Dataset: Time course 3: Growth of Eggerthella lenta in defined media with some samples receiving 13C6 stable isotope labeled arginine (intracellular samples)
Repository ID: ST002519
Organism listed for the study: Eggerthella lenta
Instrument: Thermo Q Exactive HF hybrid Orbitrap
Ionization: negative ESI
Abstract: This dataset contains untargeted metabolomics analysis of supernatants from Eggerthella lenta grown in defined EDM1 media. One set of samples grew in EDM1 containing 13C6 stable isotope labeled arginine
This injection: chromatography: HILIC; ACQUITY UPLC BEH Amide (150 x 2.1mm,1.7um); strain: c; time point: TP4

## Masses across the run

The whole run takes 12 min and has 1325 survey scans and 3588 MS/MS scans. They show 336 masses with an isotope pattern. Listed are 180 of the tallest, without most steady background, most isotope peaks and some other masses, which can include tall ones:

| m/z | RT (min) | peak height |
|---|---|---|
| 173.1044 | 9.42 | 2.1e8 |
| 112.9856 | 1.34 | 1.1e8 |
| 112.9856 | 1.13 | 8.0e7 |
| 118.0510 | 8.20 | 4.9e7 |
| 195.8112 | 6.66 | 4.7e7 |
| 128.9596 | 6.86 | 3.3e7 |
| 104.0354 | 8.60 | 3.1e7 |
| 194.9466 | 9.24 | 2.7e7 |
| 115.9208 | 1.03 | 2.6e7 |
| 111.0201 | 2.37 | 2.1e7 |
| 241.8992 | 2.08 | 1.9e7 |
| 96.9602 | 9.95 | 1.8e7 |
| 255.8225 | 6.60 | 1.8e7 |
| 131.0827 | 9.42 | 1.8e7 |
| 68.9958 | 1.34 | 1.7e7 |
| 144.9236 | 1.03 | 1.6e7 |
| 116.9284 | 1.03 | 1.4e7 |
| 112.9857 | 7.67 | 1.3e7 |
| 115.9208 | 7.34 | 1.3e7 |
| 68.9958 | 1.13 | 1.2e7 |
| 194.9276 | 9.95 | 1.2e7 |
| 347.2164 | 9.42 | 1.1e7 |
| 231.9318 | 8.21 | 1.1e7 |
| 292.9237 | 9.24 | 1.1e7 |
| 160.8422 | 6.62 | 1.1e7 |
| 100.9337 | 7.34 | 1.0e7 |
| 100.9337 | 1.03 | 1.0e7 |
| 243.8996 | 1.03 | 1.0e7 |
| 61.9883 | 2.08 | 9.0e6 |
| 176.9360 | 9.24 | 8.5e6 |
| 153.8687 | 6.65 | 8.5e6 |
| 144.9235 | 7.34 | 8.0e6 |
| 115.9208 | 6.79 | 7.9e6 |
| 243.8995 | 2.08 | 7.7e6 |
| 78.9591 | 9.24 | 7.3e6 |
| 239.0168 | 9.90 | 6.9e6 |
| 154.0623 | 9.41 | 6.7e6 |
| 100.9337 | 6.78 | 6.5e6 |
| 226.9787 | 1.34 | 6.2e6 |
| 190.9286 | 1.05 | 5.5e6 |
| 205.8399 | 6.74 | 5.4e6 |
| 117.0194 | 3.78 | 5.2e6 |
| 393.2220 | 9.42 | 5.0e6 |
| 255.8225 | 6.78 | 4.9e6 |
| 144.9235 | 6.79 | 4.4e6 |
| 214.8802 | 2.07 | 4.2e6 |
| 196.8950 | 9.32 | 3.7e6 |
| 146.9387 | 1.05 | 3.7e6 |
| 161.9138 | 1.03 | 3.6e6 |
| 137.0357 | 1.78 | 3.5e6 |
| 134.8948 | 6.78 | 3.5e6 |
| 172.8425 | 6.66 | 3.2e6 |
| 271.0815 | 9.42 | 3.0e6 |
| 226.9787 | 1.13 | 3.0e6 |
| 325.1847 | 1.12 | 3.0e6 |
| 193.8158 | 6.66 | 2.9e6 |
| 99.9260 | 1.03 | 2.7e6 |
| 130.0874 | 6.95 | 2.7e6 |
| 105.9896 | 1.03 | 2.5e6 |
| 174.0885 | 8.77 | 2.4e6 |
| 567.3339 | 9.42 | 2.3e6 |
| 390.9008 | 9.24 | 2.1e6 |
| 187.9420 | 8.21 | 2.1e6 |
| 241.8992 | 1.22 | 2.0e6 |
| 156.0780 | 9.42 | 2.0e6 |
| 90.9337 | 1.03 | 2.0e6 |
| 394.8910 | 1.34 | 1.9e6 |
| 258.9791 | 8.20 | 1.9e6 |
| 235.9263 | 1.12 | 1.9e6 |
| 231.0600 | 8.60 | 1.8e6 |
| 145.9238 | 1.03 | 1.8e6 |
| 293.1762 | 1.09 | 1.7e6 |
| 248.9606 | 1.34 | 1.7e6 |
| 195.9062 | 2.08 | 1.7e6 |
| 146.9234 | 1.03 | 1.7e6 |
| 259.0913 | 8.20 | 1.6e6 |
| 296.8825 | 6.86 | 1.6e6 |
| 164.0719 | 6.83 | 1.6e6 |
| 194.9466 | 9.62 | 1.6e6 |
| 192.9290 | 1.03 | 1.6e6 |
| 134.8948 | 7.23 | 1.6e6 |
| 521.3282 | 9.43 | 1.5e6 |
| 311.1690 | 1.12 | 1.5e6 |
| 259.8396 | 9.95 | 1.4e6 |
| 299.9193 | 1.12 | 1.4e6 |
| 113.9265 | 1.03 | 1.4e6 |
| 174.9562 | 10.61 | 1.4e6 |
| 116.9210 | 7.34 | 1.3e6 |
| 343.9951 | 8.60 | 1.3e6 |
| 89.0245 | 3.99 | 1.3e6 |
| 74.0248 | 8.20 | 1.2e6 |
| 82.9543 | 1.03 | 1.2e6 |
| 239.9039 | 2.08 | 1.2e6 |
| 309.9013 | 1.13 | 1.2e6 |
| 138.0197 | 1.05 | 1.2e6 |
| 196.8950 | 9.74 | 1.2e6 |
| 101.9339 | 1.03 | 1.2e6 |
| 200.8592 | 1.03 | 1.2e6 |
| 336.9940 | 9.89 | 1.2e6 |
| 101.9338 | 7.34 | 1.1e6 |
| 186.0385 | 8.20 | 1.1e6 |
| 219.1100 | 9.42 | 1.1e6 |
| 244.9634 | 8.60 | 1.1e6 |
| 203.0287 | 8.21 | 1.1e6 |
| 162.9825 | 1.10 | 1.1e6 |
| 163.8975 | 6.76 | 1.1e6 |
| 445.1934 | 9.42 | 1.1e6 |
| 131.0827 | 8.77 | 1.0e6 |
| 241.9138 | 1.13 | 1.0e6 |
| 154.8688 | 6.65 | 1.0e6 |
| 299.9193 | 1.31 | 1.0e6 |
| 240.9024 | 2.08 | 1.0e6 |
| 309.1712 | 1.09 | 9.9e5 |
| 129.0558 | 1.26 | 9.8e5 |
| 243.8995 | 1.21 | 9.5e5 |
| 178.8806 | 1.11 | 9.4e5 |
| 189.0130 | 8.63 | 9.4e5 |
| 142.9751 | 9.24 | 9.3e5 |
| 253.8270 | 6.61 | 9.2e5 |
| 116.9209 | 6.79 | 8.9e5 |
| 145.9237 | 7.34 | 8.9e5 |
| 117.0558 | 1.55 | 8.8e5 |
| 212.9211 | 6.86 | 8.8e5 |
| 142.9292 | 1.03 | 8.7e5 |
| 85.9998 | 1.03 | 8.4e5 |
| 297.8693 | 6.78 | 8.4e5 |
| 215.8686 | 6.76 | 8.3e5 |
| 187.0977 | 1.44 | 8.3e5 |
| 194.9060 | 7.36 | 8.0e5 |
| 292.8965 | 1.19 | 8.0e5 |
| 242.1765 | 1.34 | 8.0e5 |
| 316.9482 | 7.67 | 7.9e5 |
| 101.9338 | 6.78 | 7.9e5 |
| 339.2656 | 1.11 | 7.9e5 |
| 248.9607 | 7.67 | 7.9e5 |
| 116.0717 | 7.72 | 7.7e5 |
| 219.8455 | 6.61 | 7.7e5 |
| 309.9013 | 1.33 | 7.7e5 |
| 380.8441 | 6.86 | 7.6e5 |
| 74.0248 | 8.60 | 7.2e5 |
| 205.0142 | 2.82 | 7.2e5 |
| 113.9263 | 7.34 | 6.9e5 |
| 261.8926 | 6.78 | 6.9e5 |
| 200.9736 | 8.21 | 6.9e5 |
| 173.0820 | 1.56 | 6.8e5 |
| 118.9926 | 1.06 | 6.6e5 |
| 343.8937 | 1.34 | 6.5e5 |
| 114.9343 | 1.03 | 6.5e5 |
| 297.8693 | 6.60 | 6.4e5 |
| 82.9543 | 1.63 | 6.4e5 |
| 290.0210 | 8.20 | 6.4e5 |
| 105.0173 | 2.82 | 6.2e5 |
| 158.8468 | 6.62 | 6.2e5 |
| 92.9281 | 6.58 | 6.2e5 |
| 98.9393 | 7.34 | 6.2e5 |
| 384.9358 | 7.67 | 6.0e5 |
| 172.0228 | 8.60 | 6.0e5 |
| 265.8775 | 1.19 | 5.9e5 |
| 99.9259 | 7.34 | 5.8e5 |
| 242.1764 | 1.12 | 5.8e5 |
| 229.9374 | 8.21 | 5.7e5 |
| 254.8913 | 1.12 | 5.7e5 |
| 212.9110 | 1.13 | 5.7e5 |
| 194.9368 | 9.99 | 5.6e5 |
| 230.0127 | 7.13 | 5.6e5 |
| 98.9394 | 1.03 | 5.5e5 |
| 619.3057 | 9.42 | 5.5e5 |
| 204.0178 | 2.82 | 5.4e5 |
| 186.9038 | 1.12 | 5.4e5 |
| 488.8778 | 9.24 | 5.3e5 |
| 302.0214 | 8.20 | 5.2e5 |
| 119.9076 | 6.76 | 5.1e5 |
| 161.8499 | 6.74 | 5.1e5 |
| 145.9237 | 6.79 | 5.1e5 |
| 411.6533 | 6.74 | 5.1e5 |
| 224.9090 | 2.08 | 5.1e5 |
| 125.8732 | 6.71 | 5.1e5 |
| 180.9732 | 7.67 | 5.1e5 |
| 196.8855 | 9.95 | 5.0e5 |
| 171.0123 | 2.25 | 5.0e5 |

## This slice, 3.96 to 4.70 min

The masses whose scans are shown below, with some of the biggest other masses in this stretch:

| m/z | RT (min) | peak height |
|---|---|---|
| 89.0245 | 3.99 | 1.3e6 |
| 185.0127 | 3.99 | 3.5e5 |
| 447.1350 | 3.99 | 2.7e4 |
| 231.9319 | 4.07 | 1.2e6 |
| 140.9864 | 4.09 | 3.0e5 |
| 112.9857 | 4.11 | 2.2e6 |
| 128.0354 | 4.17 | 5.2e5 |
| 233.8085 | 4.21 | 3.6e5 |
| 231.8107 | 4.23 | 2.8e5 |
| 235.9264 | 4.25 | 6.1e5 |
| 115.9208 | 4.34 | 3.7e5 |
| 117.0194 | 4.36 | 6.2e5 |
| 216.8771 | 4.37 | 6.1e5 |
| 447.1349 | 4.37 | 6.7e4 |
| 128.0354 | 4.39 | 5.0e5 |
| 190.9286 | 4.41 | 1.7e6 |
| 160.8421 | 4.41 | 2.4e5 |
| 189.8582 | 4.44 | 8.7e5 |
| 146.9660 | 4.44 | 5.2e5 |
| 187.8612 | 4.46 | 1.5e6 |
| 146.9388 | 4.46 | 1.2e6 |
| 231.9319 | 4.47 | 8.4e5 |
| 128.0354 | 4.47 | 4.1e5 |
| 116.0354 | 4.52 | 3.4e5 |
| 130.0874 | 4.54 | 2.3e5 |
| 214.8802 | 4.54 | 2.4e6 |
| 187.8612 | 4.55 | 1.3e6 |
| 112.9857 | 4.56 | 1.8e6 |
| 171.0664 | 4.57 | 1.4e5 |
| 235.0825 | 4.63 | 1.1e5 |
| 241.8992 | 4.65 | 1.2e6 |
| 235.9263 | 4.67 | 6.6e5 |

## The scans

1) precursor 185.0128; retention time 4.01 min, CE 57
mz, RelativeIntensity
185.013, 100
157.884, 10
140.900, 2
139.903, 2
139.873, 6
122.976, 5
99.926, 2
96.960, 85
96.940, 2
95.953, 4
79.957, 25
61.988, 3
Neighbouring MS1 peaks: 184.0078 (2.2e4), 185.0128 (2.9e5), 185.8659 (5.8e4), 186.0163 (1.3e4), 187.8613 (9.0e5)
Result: Ion C4H9O6S-, likely [M-H]- of C4H10O6S; structure open. Estimated probability 1.00.
Peak formulas, by exact mass:
185.013: precursor
122.976: C2H3O4S- (loss of C2H6O2)
96.960: HO4S- (loss of C4H8O2)
Structure candidates for C4H10O6S [M-H]-, most likely first:
2-(2-hydroxyethoxy)ethyl hydrogen sulfate, O=S(=O)(O)OCCOCCO (in silico), p=0.20
not listed, p=0.80

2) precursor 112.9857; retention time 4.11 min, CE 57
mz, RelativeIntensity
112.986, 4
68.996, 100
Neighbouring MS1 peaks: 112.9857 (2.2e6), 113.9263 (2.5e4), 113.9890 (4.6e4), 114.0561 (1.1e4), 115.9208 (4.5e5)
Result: Tentatively Trifluoroacetic acid, O=C(O)C(F)(F)F (C2HF3O2, [M-H]-). This scan alone may not settle the call. Estimated probability 0.64.
Peak formulas, by exact mass:
112.986: precursor
68.996: CF3- (loss of CO2)
Structure candidates for C2HF3O2 [M-H]-, most likely first:
Trifluoroacetic acid, O=C(O)C(F)(F)F, p=0.64
2,2-difluoro-2-hydroxyacetyl fluoride, O=C(F)C(O)(F)F, p=0.03
not listed, p=0.33

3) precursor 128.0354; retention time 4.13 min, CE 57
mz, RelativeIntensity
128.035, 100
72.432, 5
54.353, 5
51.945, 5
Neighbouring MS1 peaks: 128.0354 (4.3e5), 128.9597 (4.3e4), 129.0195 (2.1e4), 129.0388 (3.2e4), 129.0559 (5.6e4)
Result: Composition C5H6NO3-; not identified further. This scan alone may not settle the call.

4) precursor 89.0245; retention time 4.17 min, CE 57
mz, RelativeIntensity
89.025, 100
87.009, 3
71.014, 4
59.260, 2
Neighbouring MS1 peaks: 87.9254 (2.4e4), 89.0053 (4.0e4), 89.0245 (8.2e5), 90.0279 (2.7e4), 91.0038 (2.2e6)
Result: Composition C3H5O3-; not identified further. This scan alone may not settle the call.

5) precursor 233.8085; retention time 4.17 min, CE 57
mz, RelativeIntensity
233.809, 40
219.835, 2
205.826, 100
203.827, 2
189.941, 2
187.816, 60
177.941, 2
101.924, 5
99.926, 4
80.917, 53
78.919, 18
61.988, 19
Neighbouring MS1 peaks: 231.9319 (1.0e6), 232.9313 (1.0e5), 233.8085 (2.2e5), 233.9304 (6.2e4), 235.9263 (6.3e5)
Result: Likely inorganic or metal-containing ion. Estimated probability 0.80.

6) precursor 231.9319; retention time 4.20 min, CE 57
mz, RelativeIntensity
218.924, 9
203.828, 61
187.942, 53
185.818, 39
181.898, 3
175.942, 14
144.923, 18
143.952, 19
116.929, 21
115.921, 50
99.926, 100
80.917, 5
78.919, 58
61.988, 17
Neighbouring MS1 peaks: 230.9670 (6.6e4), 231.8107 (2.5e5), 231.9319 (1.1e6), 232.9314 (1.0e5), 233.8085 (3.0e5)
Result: Likely inorganic or metal-containing ion. Estimated probability 0.80.

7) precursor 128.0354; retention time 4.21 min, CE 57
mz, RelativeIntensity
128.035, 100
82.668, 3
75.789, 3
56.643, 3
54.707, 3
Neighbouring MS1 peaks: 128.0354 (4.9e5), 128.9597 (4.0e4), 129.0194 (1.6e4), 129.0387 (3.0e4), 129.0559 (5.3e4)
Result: Best ion formula, uncertain: C5H6NO3-. This scan alone may not settle the call.

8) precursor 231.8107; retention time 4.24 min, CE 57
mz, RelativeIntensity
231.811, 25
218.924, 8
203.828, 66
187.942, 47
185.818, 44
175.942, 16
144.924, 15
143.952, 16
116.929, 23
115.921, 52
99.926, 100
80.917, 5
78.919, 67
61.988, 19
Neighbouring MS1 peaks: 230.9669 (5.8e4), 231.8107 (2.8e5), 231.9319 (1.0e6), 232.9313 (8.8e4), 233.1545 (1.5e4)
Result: Likely inorganic or metal-containing ion. Estimated probability 0.80. The spectrum may be mixed.

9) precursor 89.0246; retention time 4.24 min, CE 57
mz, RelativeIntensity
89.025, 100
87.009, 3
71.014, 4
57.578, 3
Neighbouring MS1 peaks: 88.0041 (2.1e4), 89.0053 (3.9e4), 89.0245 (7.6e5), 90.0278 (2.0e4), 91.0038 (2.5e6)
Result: Composition C3H5O3-; not identified further. This scan alone may not settle the call.

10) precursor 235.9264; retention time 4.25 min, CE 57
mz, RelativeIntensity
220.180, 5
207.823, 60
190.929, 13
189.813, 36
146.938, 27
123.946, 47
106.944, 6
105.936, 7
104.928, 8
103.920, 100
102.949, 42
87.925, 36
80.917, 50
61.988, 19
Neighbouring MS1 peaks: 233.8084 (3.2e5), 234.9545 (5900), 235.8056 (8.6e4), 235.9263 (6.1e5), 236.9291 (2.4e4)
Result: Likely inorganic or metal-containing ion. Estimated probability 0.80.

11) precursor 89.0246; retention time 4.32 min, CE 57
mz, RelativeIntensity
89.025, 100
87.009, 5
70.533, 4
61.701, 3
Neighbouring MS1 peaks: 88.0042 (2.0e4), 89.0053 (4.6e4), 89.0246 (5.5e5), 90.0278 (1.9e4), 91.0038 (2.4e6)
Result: Composition C3H5O3-; not identified further. This scan alone may not settle the call.

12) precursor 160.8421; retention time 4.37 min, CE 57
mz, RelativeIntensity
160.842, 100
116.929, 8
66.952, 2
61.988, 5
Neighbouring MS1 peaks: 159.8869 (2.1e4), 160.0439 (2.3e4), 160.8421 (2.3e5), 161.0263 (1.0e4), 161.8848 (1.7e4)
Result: Likely inorganic or metal-containing ion. This scan alone may not settle the call. Estimated probability 0.78.

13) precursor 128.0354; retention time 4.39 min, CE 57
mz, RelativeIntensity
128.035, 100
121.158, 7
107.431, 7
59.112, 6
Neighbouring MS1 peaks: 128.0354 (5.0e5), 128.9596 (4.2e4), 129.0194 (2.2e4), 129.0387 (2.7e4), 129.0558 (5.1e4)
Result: Composition C5H6NO3-; not identified further. This scan alone may not settle the call.

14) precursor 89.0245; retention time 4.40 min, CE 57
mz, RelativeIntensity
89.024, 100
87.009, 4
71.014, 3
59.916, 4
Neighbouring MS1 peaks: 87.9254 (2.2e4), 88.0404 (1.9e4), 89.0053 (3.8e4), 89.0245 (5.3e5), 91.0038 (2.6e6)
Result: Tentatively Lactic acid, CC(O)C(=O)O (C3H6O3, [M-H]-).

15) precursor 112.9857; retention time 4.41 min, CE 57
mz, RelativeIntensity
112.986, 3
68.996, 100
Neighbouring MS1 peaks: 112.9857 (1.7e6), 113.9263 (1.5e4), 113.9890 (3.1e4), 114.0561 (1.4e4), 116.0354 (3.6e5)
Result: Tentatively Trifluoroacetic acid, O=C(O)C(F)(F)F (C2HF3O2, [M-H]-). This scan alone may not settle the call. Estimated probability 0.63.
Peak formulas, by exact mass:
112.986: precursor
68.996: CF3- (loss of CO2)
Structure candidates for C2HF3O2 [M-H]-, most likely first:
Trifluoroacetic acid, O=C(O)C(F)(F)F, p=0.63
2,2-difluoro-2-hydroxyacetyl fluoride, O=C(F)C(O)(F)F, p=0.04
difluoromethyl carbonofluoridate, O=C(F)OC(F)F, p=0.03
not listed, p=0.30

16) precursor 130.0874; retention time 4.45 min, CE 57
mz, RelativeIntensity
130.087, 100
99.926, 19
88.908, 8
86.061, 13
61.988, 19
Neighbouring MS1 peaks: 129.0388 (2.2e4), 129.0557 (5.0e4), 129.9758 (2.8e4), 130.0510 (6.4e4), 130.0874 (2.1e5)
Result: Best ion formula, uncertain: C6H12NO2-.

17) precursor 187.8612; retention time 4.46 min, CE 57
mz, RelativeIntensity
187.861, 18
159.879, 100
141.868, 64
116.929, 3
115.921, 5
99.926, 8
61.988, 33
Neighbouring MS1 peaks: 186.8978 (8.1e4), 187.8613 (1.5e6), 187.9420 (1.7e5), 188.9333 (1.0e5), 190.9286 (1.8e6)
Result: Likely inorganic or metal-containing ion. Estimated probability 0.80.

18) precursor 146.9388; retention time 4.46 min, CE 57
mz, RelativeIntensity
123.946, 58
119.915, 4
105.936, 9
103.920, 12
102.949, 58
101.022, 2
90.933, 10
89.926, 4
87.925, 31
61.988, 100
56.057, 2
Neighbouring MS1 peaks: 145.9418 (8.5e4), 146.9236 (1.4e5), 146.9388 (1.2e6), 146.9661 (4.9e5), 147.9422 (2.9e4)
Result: Likely inorganic or metal-containing ion. Estimated probability 0.80.

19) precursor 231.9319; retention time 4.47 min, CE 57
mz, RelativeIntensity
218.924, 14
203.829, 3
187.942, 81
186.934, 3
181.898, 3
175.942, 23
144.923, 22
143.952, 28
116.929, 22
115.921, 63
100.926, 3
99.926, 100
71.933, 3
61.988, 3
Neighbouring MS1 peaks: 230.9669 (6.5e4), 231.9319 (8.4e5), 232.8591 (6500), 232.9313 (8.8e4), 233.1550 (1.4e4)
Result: Likely inorganic or metal-containing ion. Estimated probability 0.80.

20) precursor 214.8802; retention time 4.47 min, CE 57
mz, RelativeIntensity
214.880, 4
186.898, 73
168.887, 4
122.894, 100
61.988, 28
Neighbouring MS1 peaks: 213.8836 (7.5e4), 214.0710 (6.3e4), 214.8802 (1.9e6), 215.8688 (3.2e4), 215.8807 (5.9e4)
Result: Likely inorganic or metal-containing ion. Estimated probability 0.80.

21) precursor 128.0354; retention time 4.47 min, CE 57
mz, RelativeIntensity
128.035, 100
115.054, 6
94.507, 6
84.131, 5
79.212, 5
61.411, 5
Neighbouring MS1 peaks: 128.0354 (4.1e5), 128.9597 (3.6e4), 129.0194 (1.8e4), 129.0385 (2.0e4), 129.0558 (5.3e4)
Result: Composition C5H6NO3-; not identified further. This scan alone may not settle the call.

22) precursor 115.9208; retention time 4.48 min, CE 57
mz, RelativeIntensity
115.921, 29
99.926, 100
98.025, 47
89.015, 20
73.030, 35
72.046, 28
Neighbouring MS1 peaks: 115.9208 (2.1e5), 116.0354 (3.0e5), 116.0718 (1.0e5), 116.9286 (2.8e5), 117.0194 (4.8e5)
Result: Unknown. The spectrum may be mixed.

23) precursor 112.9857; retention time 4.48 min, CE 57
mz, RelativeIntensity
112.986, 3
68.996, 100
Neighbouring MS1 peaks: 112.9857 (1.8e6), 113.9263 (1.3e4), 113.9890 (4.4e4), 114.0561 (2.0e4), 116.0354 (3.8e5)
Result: Tentatively Trifluoroacetic acid, O=C(O)C(F)(F)F (C2HF3O2, [M-H]-). This scan alone may not settle the call. Estimated probability 0.63.
Peak formulas, by exact mass:
112.986: precursor
68.996: CF3- (loss of CO2)
Structure candidates for C2HF3O2 [M-H]-, most likely first:
Trifluoroacetic acid, O=C(O)C(F)(F)F, p=0.63
2,2-difluoro-2-hydroxyacetyl fluoride, O=C(F)C(O)(F)F, p=0.04
difluoromethyl carbonofluoridate, O=C(F)OC(F)F, p=0.03
not listed, p=0.30

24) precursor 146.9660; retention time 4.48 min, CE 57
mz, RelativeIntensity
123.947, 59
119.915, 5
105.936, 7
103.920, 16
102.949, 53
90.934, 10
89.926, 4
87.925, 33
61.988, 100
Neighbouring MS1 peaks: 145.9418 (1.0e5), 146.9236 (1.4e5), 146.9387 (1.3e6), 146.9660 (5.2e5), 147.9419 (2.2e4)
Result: Likely inorganic or metal-containing ion. Estimated probability 0.80. The spectrum may be mixed.

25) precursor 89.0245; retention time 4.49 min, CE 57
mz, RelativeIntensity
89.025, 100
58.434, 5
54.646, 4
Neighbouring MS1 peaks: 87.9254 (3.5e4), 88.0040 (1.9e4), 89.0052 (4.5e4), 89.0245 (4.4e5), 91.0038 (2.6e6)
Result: Composition C3H5O3-; not identified further. This scan alone may not settle the call.

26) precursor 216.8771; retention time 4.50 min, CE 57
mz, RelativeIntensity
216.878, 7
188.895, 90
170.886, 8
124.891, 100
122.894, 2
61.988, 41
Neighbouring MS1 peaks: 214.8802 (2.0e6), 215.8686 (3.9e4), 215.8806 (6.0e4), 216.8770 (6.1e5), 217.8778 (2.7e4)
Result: Likely inorganic or metal-containing ion. Estimated probability 0.80.

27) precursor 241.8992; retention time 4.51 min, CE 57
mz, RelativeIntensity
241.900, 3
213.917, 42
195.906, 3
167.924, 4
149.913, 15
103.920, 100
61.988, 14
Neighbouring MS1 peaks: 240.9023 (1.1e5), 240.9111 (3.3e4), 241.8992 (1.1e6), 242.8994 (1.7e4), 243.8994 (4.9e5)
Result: Likely inorganic or metal-containing ion. Estimated probability 0.80.

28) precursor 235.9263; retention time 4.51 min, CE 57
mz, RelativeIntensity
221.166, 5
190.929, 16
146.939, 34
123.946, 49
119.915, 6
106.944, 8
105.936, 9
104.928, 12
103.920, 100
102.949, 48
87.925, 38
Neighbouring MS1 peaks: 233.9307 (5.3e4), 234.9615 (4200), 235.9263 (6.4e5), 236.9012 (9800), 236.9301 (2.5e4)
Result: Likely inorganic or metal-containing ion. Estimated probability 0.80.

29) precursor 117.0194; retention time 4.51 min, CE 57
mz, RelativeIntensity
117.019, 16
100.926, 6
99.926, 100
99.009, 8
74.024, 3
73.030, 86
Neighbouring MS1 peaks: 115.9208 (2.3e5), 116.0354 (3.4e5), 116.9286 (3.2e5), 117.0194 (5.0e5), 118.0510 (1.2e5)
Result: [M-H]- of C4H6O4, probably Succinic acid, O=C(O)CCC(=O)O.

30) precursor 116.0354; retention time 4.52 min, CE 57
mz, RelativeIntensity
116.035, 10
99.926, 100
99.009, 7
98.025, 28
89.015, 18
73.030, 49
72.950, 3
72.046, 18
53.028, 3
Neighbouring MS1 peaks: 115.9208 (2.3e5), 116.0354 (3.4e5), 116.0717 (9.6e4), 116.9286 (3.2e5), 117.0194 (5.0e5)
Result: Composition C4H6NO3-; not identified further. The spectrum may be mixed.

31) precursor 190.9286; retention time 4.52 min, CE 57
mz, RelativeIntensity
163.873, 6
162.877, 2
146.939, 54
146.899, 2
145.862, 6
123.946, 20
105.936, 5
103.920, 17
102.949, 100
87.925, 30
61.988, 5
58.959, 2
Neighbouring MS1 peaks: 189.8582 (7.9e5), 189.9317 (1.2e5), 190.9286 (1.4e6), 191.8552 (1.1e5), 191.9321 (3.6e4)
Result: Likely inorganic or metal-containing ion. Estimated probability 0.80.

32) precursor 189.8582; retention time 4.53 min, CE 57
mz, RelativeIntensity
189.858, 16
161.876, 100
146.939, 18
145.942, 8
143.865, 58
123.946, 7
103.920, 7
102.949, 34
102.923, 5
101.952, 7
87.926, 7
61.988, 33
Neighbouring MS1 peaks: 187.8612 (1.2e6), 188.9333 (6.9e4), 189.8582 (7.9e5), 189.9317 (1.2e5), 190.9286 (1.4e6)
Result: Likely inorganic or metal-containing ion. Estimated probability 0.80.

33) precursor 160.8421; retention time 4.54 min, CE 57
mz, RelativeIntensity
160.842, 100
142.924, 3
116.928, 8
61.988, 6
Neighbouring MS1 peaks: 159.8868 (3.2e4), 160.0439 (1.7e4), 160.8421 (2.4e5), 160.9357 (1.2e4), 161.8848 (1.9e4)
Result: Likely inorganic or metal-containing ion. Estimated probability 0.80.

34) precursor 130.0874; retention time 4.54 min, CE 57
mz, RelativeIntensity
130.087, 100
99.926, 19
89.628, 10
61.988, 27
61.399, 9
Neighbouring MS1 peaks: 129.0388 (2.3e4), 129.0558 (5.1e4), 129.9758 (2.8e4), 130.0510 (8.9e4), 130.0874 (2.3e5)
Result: Composition C6H12NO2-; not identified further. This scan alone may not settle the call.

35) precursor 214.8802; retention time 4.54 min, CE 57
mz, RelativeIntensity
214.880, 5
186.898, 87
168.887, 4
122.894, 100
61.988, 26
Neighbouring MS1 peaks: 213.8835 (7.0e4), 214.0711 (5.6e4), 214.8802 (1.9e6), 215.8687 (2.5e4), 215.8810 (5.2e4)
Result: Likely inorganic or metal-containing ion. Estimated probability 0.80.

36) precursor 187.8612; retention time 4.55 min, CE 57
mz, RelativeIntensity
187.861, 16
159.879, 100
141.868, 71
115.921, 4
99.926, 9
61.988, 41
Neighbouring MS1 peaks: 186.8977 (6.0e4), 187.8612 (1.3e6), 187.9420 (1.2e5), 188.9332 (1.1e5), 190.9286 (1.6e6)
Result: Likely inorganic or metal-containing ion. Estimated probability 0.80.

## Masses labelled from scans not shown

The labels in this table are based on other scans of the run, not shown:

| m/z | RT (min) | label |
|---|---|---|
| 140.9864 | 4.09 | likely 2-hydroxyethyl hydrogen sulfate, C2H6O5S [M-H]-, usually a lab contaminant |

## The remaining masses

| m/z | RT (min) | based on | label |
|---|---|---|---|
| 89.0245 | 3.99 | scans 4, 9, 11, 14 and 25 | tentatively Lactic acid, C3H6O3 [M-H]- |
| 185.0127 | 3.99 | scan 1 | probably C4H10O6S [M-H]- |
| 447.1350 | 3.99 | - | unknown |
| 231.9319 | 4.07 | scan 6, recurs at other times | probably an inorganic or metal-containing ion (perhaps background, or a peak's tail) |
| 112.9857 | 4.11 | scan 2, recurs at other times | tentatively Trifluoroacetic acid, C2HF3O2 [M-H]-, usually a lab contaminant (perhaps background, or a peak's tail) |
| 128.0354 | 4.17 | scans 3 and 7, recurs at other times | probably C5H6NO3- (perhaps background, or a peak's tail) |
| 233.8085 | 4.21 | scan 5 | probably an inorganic or metal-containing ion |
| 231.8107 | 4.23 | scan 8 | probably an inorganic or metal-containing ion |
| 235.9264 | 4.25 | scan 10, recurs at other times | probably an inorganic or metal-containing ion (perhaps background, or a peak's tail) |
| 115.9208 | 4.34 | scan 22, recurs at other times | unknown (perhaps background, or a peak's tail) |
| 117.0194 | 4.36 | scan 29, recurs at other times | likely Succinic acid, C4H6O4 [M-H]- (perhaps background, or a peak's tail) |
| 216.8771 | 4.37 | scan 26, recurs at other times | probably an inorganic or metal-containing ion (perhaps background, or a peak's tail) |
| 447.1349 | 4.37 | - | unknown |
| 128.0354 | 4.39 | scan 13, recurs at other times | probably C5H6NO3- (perhaps background, or a peak's tail) |
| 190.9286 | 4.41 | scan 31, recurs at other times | probably an inorganic or metal-containing ion (perhaps background, or a peak's tail) |
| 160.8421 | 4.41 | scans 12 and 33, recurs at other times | probably an inorganic or metal-containing ion (perhaps background, or a peak's tail) |
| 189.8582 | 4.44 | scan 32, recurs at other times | probably an inorganic or metal-containing ion (perhaps background, or a peak's tail) |
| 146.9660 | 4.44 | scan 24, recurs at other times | probably an inorganic or metal-containing ion (perhaps background, or a peak's tail) |
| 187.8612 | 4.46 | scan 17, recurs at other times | probably an inorganic or metal-containing ion (perhaps background, or a peak's tail) |
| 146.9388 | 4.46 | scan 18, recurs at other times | probably an inorganic or metal-containing ion (perhaps background, or a peak's tail) |
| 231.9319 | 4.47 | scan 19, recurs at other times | probably an inorganic or metal-containing ion (perhaps background, or a peak's tail) |
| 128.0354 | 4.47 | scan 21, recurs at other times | probably C5H6NO3- (perhaps background, or a peak's tail) |
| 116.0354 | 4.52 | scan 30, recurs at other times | probably C4H6NO3- (the spectrum may be mixed) (perhaps background, or a peak's tail) |
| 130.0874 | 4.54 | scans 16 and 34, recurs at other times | tentatively C6H12NO2- (perhaps background, or a peak's tail) |
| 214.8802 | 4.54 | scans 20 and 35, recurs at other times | probably an inorganic or metal-containing ion (perhaps background, or a peak's tail) |
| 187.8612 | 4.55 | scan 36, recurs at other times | probably an inorganic or metal-containing ion (perhaps background, or a peak's tail) |
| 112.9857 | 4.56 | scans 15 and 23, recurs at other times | tentatively Trifluoroacetic acid, C2HF3O2 [M-H]-, usually a lab contaminant (perhaps background, or a peak's tail) |
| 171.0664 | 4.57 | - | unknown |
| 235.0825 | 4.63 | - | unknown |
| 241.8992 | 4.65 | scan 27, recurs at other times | probably an inorganic or metal-containing ion (perhaps background, or a peak's tail) |
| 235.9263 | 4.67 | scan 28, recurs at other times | probably an inorganic or metal-containing ion (perhaps background, or a peak's tail) |